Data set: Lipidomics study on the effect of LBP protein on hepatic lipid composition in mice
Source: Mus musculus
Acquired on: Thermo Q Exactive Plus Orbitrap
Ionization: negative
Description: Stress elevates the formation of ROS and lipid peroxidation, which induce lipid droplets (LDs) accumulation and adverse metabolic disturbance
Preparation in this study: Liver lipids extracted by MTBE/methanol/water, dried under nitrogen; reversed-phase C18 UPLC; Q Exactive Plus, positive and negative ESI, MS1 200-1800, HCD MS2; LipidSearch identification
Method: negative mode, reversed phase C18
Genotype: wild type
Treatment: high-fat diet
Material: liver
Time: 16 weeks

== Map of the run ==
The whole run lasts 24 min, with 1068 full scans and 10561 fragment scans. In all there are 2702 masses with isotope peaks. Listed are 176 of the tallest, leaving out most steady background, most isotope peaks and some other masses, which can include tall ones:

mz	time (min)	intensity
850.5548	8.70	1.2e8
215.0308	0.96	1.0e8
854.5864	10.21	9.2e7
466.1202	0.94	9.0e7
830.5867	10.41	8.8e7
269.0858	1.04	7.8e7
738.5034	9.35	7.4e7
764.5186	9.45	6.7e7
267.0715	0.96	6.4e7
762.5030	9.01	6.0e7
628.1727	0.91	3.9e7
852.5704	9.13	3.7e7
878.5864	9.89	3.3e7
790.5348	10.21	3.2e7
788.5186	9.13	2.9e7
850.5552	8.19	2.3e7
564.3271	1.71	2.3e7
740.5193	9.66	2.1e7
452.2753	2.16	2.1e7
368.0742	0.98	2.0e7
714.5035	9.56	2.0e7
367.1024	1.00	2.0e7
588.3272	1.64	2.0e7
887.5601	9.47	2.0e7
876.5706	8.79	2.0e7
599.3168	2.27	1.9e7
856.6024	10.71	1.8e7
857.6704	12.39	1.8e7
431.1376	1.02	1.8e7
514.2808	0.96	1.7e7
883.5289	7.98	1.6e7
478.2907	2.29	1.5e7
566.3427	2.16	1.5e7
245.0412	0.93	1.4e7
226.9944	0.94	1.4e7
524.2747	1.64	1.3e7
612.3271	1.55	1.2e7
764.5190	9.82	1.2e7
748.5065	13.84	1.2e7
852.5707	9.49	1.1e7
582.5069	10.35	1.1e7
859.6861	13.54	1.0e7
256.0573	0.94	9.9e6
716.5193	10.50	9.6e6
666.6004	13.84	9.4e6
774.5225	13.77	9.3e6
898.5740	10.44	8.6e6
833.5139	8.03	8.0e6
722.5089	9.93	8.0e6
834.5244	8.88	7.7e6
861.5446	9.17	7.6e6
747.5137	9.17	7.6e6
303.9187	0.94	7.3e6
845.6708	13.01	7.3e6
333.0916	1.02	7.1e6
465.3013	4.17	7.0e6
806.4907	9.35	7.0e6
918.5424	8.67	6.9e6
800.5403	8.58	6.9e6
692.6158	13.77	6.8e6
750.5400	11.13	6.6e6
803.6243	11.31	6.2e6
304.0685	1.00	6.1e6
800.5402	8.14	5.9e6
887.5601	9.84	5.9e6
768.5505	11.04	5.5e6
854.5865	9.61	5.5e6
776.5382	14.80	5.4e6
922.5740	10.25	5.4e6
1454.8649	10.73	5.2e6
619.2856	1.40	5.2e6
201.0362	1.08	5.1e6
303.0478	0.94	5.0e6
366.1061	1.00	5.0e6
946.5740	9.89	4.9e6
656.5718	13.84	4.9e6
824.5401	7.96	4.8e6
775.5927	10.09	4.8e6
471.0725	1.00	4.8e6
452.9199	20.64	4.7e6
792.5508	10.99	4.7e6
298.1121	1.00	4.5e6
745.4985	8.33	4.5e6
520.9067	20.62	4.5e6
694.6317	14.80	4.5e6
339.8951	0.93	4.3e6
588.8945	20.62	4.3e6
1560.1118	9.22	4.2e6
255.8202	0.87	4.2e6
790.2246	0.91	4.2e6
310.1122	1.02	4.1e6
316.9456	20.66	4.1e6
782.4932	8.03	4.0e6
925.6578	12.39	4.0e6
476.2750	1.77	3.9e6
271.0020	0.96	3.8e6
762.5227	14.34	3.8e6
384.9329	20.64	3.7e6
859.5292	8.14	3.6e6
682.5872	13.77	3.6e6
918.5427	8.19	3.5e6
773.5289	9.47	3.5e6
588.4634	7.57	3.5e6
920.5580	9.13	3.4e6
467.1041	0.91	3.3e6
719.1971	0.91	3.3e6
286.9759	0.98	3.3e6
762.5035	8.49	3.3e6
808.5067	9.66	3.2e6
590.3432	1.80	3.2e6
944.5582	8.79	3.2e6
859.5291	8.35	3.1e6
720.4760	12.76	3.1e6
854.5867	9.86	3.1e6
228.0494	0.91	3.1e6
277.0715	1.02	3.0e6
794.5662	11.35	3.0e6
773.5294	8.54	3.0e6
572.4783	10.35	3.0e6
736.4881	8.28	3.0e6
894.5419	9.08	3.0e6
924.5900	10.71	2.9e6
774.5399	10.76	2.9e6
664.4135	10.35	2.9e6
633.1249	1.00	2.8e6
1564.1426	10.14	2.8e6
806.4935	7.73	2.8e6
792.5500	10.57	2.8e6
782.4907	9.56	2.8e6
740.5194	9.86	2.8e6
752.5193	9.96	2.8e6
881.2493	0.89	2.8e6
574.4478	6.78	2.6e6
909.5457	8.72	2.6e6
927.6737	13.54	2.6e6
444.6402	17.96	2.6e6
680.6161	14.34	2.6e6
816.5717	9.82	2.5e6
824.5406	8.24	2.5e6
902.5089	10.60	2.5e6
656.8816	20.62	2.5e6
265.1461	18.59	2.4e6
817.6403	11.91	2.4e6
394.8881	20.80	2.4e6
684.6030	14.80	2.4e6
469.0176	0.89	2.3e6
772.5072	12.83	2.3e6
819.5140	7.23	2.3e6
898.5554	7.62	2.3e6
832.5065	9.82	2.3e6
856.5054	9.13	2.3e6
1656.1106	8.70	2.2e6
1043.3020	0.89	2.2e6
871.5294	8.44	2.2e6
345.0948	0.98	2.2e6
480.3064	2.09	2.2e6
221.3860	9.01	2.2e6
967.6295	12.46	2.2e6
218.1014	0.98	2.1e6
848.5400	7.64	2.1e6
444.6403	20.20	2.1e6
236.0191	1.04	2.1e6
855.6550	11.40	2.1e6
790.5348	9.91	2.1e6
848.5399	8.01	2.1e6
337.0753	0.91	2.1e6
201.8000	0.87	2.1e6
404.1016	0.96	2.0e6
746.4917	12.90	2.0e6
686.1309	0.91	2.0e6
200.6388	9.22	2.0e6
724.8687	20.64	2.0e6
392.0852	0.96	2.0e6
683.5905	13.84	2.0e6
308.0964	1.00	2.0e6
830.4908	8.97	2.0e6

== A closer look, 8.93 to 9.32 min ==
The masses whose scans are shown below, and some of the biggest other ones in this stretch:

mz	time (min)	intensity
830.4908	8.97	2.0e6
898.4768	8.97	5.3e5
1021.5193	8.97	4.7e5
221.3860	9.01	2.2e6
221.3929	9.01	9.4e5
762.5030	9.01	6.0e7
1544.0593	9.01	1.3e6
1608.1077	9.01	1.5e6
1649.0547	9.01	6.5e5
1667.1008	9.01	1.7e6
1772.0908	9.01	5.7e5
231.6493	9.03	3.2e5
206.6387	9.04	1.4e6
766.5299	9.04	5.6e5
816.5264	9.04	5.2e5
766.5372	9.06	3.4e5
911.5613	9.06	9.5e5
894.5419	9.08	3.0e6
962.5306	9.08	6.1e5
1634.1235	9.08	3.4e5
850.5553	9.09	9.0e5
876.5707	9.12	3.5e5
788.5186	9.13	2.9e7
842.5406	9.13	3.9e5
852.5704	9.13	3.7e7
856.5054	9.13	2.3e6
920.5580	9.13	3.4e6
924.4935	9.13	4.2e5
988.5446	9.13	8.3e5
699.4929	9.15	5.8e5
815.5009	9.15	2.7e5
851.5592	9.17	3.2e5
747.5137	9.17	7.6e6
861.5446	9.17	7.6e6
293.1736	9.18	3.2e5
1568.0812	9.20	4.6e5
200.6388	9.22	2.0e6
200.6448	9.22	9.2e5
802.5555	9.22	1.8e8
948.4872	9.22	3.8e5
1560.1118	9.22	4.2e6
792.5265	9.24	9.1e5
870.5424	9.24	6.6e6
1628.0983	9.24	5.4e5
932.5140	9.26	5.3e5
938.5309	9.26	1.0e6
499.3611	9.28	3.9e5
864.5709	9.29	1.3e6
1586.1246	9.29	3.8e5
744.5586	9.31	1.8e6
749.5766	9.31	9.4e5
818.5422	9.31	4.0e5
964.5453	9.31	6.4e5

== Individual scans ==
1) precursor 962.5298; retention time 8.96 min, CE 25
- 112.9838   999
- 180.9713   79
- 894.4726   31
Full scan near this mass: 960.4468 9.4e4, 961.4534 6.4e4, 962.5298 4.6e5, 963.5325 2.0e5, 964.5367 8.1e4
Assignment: Ion formula probably C49H82NNaO14P-. Class: Glycerophospholipids. Another ion of the same compound would help confirm this.

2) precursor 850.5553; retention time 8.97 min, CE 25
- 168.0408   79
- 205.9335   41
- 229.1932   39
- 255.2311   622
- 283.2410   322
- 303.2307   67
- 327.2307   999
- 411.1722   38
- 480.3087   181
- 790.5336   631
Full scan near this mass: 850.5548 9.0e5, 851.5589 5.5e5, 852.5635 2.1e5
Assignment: PC 16:0_22:6, C46H80NO8P, [M+HCOO]-; phosphatidylcholine by its class-specific fragments. Double-bond positions are not determined.

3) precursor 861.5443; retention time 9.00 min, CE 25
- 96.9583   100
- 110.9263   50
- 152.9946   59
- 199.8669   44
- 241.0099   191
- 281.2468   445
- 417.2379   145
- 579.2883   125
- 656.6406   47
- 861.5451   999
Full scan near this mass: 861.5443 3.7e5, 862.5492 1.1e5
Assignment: Peaks explained: 281.2468 C18H33O2-, 241.0099 C6H10O8P-. Level 3: PI 18:1_18:1 | C45H83O13P | [M-H]-.

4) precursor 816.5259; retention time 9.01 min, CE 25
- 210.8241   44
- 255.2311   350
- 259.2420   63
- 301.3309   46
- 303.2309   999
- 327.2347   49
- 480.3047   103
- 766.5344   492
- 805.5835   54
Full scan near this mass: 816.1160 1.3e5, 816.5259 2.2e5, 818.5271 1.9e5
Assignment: Likely the lipid PC 36:4 (C44H80NO8P, [M+Cl]-).

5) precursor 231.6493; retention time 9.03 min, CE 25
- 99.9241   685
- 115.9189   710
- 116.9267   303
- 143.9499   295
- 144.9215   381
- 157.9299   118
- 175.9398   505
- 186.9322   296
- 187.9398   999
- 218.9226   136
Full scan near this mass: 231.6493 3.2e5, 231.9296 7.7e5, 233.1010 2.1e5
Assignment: Likely inorganic or metal-containing ion. The spectrum may be mixed.

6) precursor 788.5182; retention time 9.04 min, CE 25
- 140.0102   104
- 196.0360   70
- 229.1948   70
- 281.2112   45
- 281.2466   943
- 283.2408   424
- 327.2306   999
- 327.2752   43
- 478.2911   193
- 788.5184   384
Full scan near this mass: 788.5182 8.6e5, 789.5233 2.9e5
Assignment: Fragment formulas: 327.2306 C22H31O2-, 283.2408 C21H31-, 281.2466 C18H33O2-, 140.0102 C2H7NO4P-. PE 18:1_22:6, C45H76NO8P, [M-H]-; phosphatidylethanolamine by its class-specific fragments.

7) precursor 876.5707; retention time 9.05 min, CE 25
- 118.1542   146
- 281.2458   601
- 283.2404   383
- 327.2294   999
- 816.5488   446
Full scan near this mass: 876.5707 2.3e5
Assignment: Fragments are those of a phosphatidylcholine. Mass fits PC 18:1_22:6, C48H82NO8P, as [M+HCOO]-.

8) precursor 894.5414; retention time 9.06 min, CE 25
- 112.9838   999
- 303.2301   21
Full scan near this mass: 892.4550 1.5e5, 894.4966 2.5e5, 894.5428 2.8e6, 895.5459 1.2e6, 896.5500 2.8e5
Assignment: Ion formula probably C46H82NNaO12P-. Another ion of the same compound would help confirm this.

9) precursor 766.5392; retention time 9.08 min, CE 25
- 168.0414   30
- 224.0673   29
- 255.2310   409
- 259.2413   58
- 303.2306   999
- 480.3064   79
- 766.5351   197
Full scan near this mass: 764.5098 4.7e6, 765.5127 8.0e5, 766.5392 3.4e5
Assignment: Ion formula probably C41H77NNaO10-. Another ion of the same compound would help confirm this.

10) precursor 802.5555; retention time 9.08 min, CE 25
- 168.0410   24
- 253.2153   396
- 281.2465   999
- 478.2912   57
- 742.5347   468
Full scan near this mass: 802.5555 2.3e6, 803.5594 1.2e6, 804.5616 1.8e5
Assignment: Assigned product ions: 742.5347 C41H77NO8P-, 478.2912 C23H45NO7P-, 281.2465 C18H33O2-, 253.2153 C16H29O2-. [M+HCOO]- of PC 16:1_18:1, C42H80NO8P (rule-based lipid annotation).

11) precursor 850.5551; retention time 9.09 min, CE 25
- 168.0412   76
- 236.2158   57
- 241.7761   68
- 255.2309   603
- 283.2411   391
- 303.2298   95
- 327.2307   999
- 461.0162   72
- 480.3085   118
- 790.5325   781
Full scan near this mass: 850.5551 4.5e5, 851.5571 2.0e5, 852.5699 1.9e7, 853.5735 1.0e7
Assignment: Fragments: 790.5325 C45H77NO8P-, 327.2307 C22H31O2-, 255.2309 C16H31O2-. PC 16:0_22:6, C46H80NO8P, [M+HCOO]-; phosphatidylcholine by its class-specific fragments. Chain lengths come from the fragments; sn-positions and double-bond positions are open.

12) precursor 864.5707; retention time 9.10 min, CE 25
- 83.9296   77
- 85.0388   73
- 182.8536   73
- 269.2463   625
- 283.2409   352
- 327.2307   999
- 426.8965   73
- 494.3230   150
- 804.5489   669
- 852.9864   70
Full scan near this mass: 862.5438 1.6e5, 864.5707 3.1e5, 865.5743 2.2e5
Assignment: PC 17:0_22:6, C47H82NO8P, [M+HCOO]-; phosphatidylcholine by its class-specific fragments. Chain lengths come from the fragments; sn-positions and double-bond positions are open.

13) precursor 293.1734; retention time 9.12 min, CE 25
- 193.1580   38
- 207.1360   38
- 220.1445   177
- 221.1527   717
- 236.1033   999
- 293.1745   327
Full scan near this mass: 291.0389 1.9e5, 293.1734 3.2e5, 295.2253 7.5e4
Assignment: Ion C17H25O4-, likely [M-H]- of C17H26O4; structure open.
Structure candidates for C17H26O4 [M-H]-, most likely first:
CC(C)(C)C1=CC(O)(CCC(=O)O)C=C(C(C)(C)C)C1=O, p=0.37
CCOC(=O)C1=CC(O)(C(C)(C)C)C(=O)C(C(C)(C)C)=C1, p=0.04
(3,5-ditert-butyl-4-hydroxyphenyl) 3-hydroxypropanoate, CC(C)(C)c1cc(OC(=O)CCO)cc(C(C)(C)C)c1O, p=0.04
none of these, p=0.55

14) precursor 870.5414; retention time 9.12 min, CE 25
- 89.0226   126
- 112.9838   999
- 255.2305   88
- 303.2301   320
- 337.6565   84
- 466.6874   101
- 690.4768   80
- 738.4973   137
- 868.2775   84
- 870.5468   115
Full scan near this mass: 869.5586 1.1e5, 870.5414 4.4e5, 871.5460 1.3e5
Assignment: Elutes with scan 10, and together they fit one molecule, C42H80NO8P, as [M+HCOO]- there and [M+HCOO+HCOONa]- here. The ion is then C44H82NNaO12P-.

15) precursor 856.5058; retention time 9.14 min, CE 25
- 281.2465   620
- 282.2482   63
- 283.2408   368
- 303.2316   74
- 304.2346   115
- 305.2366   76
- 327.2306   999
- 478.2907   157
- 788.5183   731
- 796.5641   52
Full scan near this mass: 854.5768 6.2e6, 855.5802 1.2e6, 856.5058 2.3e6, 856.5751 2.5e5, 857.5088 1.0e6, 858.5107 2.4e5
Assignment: Elutes with scan 6, and together they fit one molecule, C45H76NO8P, as [M-H]- there and [M-H+HCOONa]- here. Likely the lipid PE 40:7 (C45H76NO8P, [M-H+HCOONa]-). Another ion of the same compound would help confirm this.

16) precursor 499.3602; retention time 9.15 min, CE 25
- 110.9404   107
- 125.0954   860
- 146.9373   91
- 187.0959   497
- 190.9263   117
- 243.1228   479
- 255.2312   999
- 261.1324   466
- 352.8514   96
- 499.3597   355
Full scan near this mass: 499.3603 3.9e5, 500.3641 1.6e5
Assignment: Ion formula C28H51O7-; adduct and structure open. Class: Glycerolipids.

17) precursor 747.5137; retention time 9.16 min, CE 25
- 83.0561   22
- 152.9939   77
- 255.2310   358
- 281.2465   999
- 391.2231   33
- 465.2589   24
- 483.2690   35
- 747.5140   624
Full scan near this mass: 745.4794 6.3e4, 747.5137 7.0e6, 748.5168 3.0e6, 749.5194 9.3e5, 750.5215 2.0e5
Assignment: PG 16:0_18:1, C40H77O10P, [M-H]-; phosphatidylglycerol (or its isomer BMP) by its class-specific fragments. Chain lengths come from the fragments; sn-positions and double-bond positions are open.

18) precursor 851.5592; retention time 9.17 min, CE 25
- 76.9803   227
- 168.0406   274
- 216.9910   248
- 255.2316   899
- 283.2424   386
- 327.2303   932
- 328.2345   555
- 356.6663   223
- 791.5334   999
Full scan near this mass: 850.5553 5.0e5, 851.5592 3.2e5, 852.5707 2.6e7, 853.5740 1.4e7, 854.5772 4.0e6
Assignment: Ion formula C47H81NO10P-; adduct and structure open. What was isolated is the M+1 isotope of that ion.

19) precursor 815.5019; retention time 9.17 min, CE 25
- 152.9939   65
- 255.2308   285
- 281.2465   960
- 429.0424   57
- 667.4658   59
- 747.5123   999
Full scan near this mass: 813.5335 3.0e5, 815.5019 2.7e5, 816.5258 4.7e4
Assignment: Comes out with scan 17, and together they fit one molecule, C40H77O10P, as [M-H]- there and [M-H+HCOONa]- here. That would make the ion C41H77NaO12P-.

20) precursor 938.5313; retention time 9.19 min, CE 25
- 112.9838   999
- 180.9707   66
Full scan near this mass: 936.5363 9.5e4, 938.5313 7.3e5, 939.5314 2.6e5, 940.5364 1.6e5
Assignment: Likely the lipid PS 39:4 (C45H80NO10P, [M+CF3COO]-). Another ion of the same compound would help confirm this.

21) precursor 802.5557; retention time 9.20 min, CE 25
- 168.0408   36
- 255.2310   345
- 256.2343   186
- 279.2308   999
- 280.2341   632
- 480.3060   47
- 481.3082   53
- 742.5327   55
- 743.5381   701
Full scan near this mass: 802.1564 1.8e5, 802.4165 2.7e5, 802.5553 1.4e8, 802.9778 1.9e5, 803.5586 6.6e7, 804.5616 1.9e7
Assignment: Assigned product ions: 742.5327 C41H77NO8P-, 480.3060 C23H47NO7P-, 279.2308 C18H31O2-, 255.2310 C16H31O2-. Fragments are those of a phosphatidylcholine. Mass fits PC 16:0_18:2, C42H80NO8P, as [M+HCOO]-.

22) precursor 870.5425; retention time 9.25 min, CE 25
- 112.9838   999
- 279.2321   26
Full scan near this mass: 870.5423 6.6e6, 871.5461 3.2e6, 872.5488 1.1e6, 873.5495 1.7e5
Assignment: Appears at about the same time as scan 10, and together they fit one molecule, C42H80NO8P, as [M+HCOO]- there and [M+HCOO+HCOONa]- here. The ion is then C44H82NNaO12P-.

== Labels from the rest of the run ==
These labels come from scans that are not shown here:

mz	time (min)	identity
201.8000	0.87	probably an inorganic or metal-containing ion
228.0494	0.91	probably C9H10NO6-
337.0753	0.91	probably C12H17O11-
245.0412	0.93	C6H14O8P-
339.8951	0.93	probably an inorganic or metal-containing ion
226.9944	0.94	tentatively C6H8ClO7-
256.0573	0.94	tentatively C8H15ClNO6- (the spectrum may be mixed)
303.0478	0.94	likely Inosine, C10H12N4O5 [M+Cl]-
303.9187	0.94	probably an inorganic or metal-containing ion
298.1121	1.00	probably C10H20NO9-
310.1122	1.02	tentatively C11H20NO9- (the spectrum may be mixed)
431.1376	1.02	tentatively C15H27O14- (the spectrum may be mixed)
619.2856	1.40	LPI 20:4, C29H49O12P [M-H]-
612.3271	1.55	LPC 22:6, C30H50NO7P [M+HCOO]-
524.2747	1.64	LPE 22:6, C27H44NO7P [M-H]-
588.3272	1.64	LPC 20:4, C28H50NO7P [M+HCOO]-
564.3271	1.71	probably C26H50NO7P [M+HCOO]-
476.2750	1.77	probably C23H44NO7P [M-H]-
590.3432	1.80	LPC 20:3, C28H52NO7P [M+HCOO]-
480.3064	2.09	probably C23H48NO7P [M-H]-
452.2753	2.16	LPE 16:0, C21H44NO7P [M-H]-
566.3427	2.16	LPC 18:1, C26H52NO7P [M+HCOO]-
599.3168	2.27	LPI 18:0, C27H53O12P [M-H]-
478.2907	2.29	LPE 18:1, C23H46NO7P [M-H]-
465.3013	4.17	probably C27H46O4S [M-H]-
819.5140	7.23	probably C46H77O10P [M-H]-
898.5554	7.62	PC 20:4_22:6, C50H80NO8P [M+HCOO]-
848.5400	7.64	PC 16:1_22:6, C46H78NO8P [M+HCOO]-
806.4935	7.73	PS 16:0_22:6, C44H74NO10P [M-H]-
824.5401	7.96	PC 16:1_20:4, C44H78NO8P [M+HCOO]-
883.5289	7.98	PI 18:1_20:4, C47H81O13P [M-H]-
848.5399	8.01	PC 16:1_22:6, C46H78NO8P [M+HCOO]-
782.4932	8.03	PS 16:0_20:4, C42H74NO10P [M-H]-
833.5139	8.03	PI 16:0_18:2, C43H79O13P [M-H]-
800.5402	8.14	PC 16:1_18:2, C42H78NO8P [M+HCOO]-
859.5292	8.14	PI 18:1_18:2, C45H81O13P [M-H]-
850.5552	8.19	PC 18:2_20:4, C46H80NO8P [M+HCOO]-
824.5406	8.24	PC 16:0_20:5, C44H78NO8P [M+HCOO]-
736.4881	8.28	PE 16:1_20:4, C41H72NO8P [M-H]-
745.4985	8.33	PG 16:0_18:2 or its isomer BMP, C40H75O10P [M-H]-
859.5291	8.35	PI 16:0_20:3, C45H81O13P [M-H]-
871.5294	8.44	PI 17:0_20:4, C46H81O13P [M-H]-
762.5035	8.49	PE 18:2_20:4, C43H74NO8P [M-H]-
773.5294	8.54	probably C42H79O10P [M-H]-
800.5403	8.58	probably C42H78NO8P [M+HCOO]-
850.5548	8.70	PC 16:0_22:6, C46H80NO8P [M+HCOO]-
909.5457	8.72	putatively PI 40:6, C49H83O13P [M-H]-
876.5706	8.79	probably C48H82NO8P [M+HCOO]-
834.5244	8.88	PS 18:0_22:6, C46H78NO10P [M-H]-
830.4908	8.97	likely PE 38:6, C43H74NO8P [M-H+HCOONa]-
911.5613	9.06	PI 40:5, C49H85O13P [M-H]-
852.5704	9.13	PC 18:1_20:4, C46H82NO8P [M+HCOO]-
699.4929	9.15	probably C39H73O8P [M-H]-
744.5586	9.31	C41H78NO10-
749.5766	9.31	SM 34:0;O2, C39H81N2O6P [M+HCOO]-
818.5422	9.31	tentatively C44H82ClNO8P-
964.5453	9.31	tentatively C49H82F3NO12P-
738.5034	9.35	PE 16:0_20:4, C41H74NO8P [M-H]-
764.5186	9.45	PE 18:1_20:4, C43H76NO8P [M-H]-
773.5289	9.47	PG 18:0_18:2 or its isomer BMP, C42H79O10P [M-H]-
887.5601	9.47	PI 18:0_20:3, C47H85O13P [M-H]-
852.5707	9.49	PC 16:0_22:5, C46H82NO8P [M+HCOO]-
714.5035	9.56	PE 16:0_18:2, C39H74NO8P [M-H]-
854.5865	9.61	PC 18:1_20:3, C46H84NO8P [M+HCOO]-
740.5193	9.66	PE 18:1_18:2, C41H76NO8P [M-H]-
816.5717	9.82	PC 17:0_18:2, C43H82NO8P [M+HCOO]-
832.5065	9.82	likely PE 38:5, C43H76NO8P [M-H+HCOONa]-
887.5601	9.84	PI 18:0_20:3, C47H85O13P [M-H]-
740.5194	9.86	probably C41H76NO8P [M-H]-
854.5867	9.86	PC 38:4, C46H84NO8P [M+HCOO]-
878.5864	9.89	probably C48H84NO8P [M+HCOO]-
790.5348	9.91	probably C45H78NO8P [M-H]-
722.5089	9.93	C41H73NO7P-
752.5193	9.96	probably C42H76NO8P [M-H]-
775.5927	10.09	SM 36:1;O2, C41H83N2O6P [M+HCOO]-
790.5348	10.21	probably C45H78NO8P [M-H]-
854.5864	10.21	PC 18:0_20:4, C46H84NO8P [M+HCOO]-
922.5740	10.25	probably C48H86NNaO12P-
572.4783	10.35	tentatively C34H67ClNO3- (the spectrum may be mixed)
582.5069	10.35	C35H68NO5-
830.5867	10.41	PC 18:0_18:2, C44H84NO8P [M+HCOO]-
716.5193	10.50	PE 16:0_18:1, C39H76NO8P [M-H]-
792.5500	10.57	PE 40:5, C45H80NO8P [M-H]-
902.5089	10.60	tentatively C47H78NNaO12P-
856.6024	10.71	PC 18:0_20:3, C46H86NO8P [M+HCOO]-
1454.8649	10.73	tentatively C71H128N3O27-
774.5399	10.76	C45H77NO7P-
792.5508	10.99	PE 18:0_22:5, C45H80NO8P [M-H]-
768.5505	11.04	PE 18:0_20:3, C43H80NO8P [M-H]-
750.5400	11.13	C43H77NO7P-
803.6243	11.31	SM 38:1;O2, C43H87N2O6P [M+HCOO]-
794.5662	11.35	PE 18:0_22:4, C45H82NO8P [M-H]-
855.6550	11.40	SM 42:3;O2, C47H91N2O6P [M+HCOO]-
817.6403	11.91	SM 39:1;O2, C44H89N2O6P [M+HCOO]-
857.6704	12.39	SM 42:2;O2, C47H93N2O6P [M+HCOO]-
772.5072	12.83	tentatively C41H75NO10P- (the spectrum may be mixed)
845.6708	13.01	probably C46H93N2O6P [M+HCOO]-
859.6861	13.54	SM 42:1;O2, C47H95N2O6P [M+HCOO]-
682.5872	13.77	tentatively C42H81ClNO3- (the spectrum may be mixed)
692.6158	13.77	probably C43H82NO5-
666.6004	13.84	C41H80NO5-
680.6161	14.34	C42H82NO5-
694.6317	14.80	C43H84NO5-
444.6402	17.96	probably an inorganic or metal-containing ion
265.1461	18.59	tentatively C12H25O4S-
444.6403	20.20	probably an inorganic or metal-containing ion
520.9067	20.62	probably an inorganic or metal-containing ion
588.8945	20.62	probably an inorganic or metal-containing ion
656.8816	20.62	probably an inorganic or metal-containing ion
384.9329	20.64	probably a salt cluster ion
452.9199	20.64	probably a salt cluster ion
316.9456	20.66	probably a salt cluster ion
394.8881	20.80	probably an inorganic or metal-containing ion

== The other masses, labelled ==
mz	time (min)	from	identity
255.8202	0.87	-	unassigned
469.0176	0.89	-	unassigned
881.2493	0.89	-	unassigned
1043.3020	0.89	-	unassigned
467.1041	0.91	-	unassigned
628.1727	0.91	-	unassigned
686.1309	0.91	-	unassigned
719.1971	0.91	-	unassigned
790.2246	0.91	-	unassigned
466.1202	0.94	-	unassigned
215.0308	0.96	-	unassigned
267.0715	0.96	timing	probably [M-H]- of the molecule that gives 303.0478 (likely Inosine)
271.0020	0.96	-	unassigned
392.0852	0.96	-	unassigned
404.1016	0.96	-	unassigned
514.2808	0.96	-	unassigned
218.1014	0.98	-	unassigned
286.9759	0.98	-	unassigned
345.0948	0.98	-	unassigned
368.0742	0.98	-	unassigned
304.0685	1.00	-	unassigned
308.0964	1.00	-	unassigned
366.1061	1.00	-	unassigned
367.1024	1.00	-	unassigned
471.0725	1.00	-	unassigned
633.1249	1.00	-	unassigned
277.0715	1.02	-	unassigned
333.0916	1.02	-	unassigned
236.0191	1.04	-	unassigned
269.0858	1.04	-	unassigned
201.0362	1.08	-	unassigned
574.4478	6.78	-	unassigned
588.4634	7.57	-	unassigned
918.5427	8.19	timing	probably [M+HCOO+HCOONa]- of the molecule that gives 850.5552 (PC 18:2_20:4)
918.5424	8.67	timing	probably [M+HCOO+HCOONa]- of the molecule that gives 850.5548 (PC 16:0_22:6)
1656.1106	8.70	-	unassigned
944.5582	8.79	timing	probably [M+HCOO+HCOONa]- of the molecule that gives 876.5706 (C48H82NO8P)
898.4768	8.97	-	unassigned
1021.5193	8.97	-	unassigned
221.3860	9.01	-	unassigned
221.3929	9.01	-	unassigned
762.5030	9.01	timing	probably [M-H]- of the molecule that gives 830.4908 (likely PE 38:6)
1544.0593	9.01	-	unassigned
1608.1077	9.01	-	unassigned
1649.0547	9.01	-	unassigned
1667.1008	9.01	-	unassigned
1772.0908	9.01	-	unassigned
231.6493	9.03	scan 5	probably an inorganic or metal-containing ion
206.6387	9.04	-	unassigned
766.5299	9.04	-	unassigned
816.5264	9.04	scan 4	likely PC 36:4, C44H80NO8P [M+Cl]-
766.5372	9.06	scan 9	tentatively C41H77NNaO10-
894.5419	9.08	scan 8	tentatively C46H82NNaO12P-
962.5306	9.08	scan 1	tentatively C49H82NNaO14P-
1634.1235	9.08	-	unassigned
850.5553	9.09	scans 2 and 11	PC 16:0_22:6, C46H80NO8P [M+HCOO]-
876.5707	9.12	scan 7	PC 18:1_22:6, C48H82NO8P [M+HCOO]-
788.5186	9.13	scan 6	PE 18:1_22:6, C45H76NO8P [M-H]-
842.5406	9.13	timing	probably [M+Cl]- of the molecule that gives 852.5704 (PC 18:1_20:4)
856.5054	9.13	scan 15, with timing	probably [M-H+HCOONa]- of the molecule that gives 788.5186 (PE 18:1_22:6)
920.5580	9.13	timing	probably [M+HCOO+HCOONa]- of the molecule that gives 852.5704 (PC 18:1_20:4)
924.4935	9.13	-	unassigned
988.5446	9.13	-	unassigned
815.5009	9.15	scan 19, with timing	probably [M-H+HCOONa]- of the molecule that gives 747.5137 (PG 16:0_18:1 or its isomer BMP)
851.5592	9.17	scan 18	perhaps an isotope peak of C47H81NO10P-
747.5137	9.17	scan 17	PG 16:0_18:1 or its isomer BMP, C40H77O10P [M-H]-
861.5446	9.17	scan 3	PI 18:1_18:1, C45H83O13P [M-H]-
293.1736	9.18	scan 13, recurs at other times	probably C17H26O4 [M-H]- (perhaps background, or a peak's tail)
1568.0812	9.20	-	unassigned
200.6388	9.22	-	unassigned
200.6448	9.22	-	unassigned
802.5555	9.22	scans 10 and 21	PC 16:1_18:1, C42H80NO8P [M+HCOO]-
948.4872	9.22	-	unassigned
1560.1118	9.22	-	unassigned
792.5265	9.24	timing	probably [M+Cl]- of the molecule that gives 802.5555 (PC 16:1_18:1)
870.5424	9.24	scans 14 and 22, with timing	probably [M+HCOO+HCOONa]- of the molecule that gives 802.5555 (PC 16:1_18:1)
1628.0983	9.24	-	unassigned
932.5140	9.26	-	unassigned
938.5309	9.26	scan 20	likely PS 39:4, C45H80NO10P [M+CF3COO]-
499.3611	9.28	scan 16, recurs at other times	C28H51O7- (perhaps background, or a peak's tail)
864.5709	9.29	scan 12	PC 17:0_22:6, C47H82NO8P [M+HCOO]-
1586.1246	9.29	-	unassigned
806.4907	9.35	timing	probably [M-H+HCOONa]- of the molecule that gives 738.5034 (PE 16:0_20:4)
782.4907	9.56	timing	probably [M-H+HCOONa]- of the molecule that gives 714.5035 (PE 16:0_18:2)
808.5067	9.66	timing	probably [M-H+HCOONa]- of the molecule that gives 740.5193 (PE 18:1_18:2)
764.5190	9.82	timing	probably [M-H]- of the molecule that gives 832.5065 (likely PE 38:5)
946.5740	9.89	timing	probably [M+HCOO+HCOONa]- of the molecule that gives 878.5864 (C48H84NO8P)
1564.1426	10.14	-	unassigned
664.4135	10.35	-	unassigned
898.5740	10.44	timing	probably [M+HCOO+HCOONa]- of the molecule that gives 830.5867 (PC 18:0_18:2)
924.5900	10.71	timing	probably [M+HCOO+HCOONa]- of the molecule that gives 856.6024 (PC 18:0_20:3)
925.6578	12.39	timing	probably [M+HCOO+HCOONa]- of the molecule that gives 857.6704 (SM 42:2;O2)
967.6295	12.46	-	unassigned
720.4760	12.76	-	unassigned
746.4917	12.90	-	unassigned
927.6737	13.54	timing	probably [M+HCOO+HCOONa]- of the molecule that gives 859.6861 (SM 42:1;O2)
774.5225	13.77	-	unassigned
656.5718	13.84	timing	probably [M+Cl]- of the molecule that gives 666.6004 (C40H79NO3)
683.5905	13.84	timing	probably [M+NO3]- of the molecule that gives 666.6004 (C40H79NO3)
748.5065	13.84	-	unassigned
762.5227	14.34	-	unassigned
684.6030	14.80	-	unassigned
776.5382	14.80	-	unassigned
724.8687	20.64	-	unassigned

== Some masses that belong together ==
- At 0.94 min, 2 masses probably come from one molecule, likely Inosine (C10H12N4O5): 303.0478 [M+Cl]- and 267.0715 [M-H]-.
- At 8.19 min, 2 masses probably come from one molecule, PC 18:2_20:4 (C46H80NO8P): 850.5552 [M+HCOO]- and 918.5427 [M+HCOO+HCOONa]-.
- At 8.70 min, 2 masses probably come from one molecule, PC 16:0_22:6 (C46H80NO8P): 850.5548 [M+HCOO]- and 918.5424 [M+HCOO+HCOONa]-.
- At 8.79 min, 2 masses probably come from one molecule, C48H82NO8P: 876.5706 [M+HCOO]- and 944.5582 [M+HCOO+HCOONa]-.
- At 8.97 min, 2 masses probably come from one molecule, likely PE 38:6 (C43H74NO8P): 830.4908 [M-H+HCOONa]- and 762.5030 [M-H]-.
- At 9.13 min, 2 masses probably come from one molecule, PE 18:1_22:6 (C45H76NO8P): 788.5186 [M-H]- and 856.5054 [M-H+HCOONa]-.
- At 9.13 min, 3 masses probably come from one molecule, PC 18:1_20:4 (C46H82NO8P): 852.5704 [M+HCOO]-, 842.5406 [M+Cl]- and 920.5580 [M+HCOO+HCOONa]-.
- At 9.17 min, 2 masses probably come from one molecule, PG 16:0_18:1 or its isomer BMP (C40H77O10P): 747.5137 [M-H]- and 815.5009 [M-H+HCOONa]-.
- At 9.22 min, 3 masses probably come from one molecule, PC 16:1_18:1 (C42H80NO8P): 802.5555 [M+HCOO]-, 792.5265 [M+Cl]- and 870.5424 [M+HCOO+HCOONa]-.
- At 9.35 min, 2 masses probably come from one molecule, PE 16:0_20:4 (C41H74NO8P): 738.5034 [M-H]- and 806.4907 [M-H+HCOONa]-.
- At 9.56 min, 2 masses probably come from one molecule, PE 16:0_18:2 (C39H74NO8P): 714.5035 [M-H]- and 782.4907 [M-H+HCOONa]-.
- At 9.66 min, 2 masses probably come from one molecule, PE 18:1_18:2 (C41H76NO8P): 740.5193 [M-H]- and 808.5067 [M-H+HCOONa]-.
- At 9.82 min, 2 masses probably come from one molecule, likely PE 38:5 (C43H76NO8P): 832.5065 [M-H+HCOONa]- and 764.5190 [M-H]-.
- At 9.89 min, 2 masses probably come from one molecule, C48H84NO8P: 878.5864 [M+HCOO]- and 946.5740 [M+HCOO+HCOONa]-.
- At 10.41 min, 2 masses probably come from one molecule, PC 18:0_18:2 (C44H84NO8P): 830.5867 [M+HCOO]- and 898.5740 [M+HCOO+HCOONa]-.
- At 10.71 min, 2 masses probably come from one molecule, PC 18:0_20:3 (C46H86NO8P): 856.6024 [M+HCOO]- and 924.5900 [M+HCOO+HCOONa]-.
- At 12.39 min, 2 masses probably come from one molecule, SM 42:2;O2 (C47H93N2O6P): 857.6704 [M+HCOO]- and 925.6578 [M+HCOO+HCOONa]-.
- At 13.54 min, 2 masses probably come from one molecule, SM 42:1;O2 (C47H95N2O6P): 859.6861 [M+HCOO]- and 927.6737 [M+HCOO+HCOONa]-.
- At 13.84 min, 3 masses probably come from one molecule, C40H79NO3: 666.6004 [M+HCOO]-, 656.5718 [M+Cl]- and 683.5905 [M+NO3]-.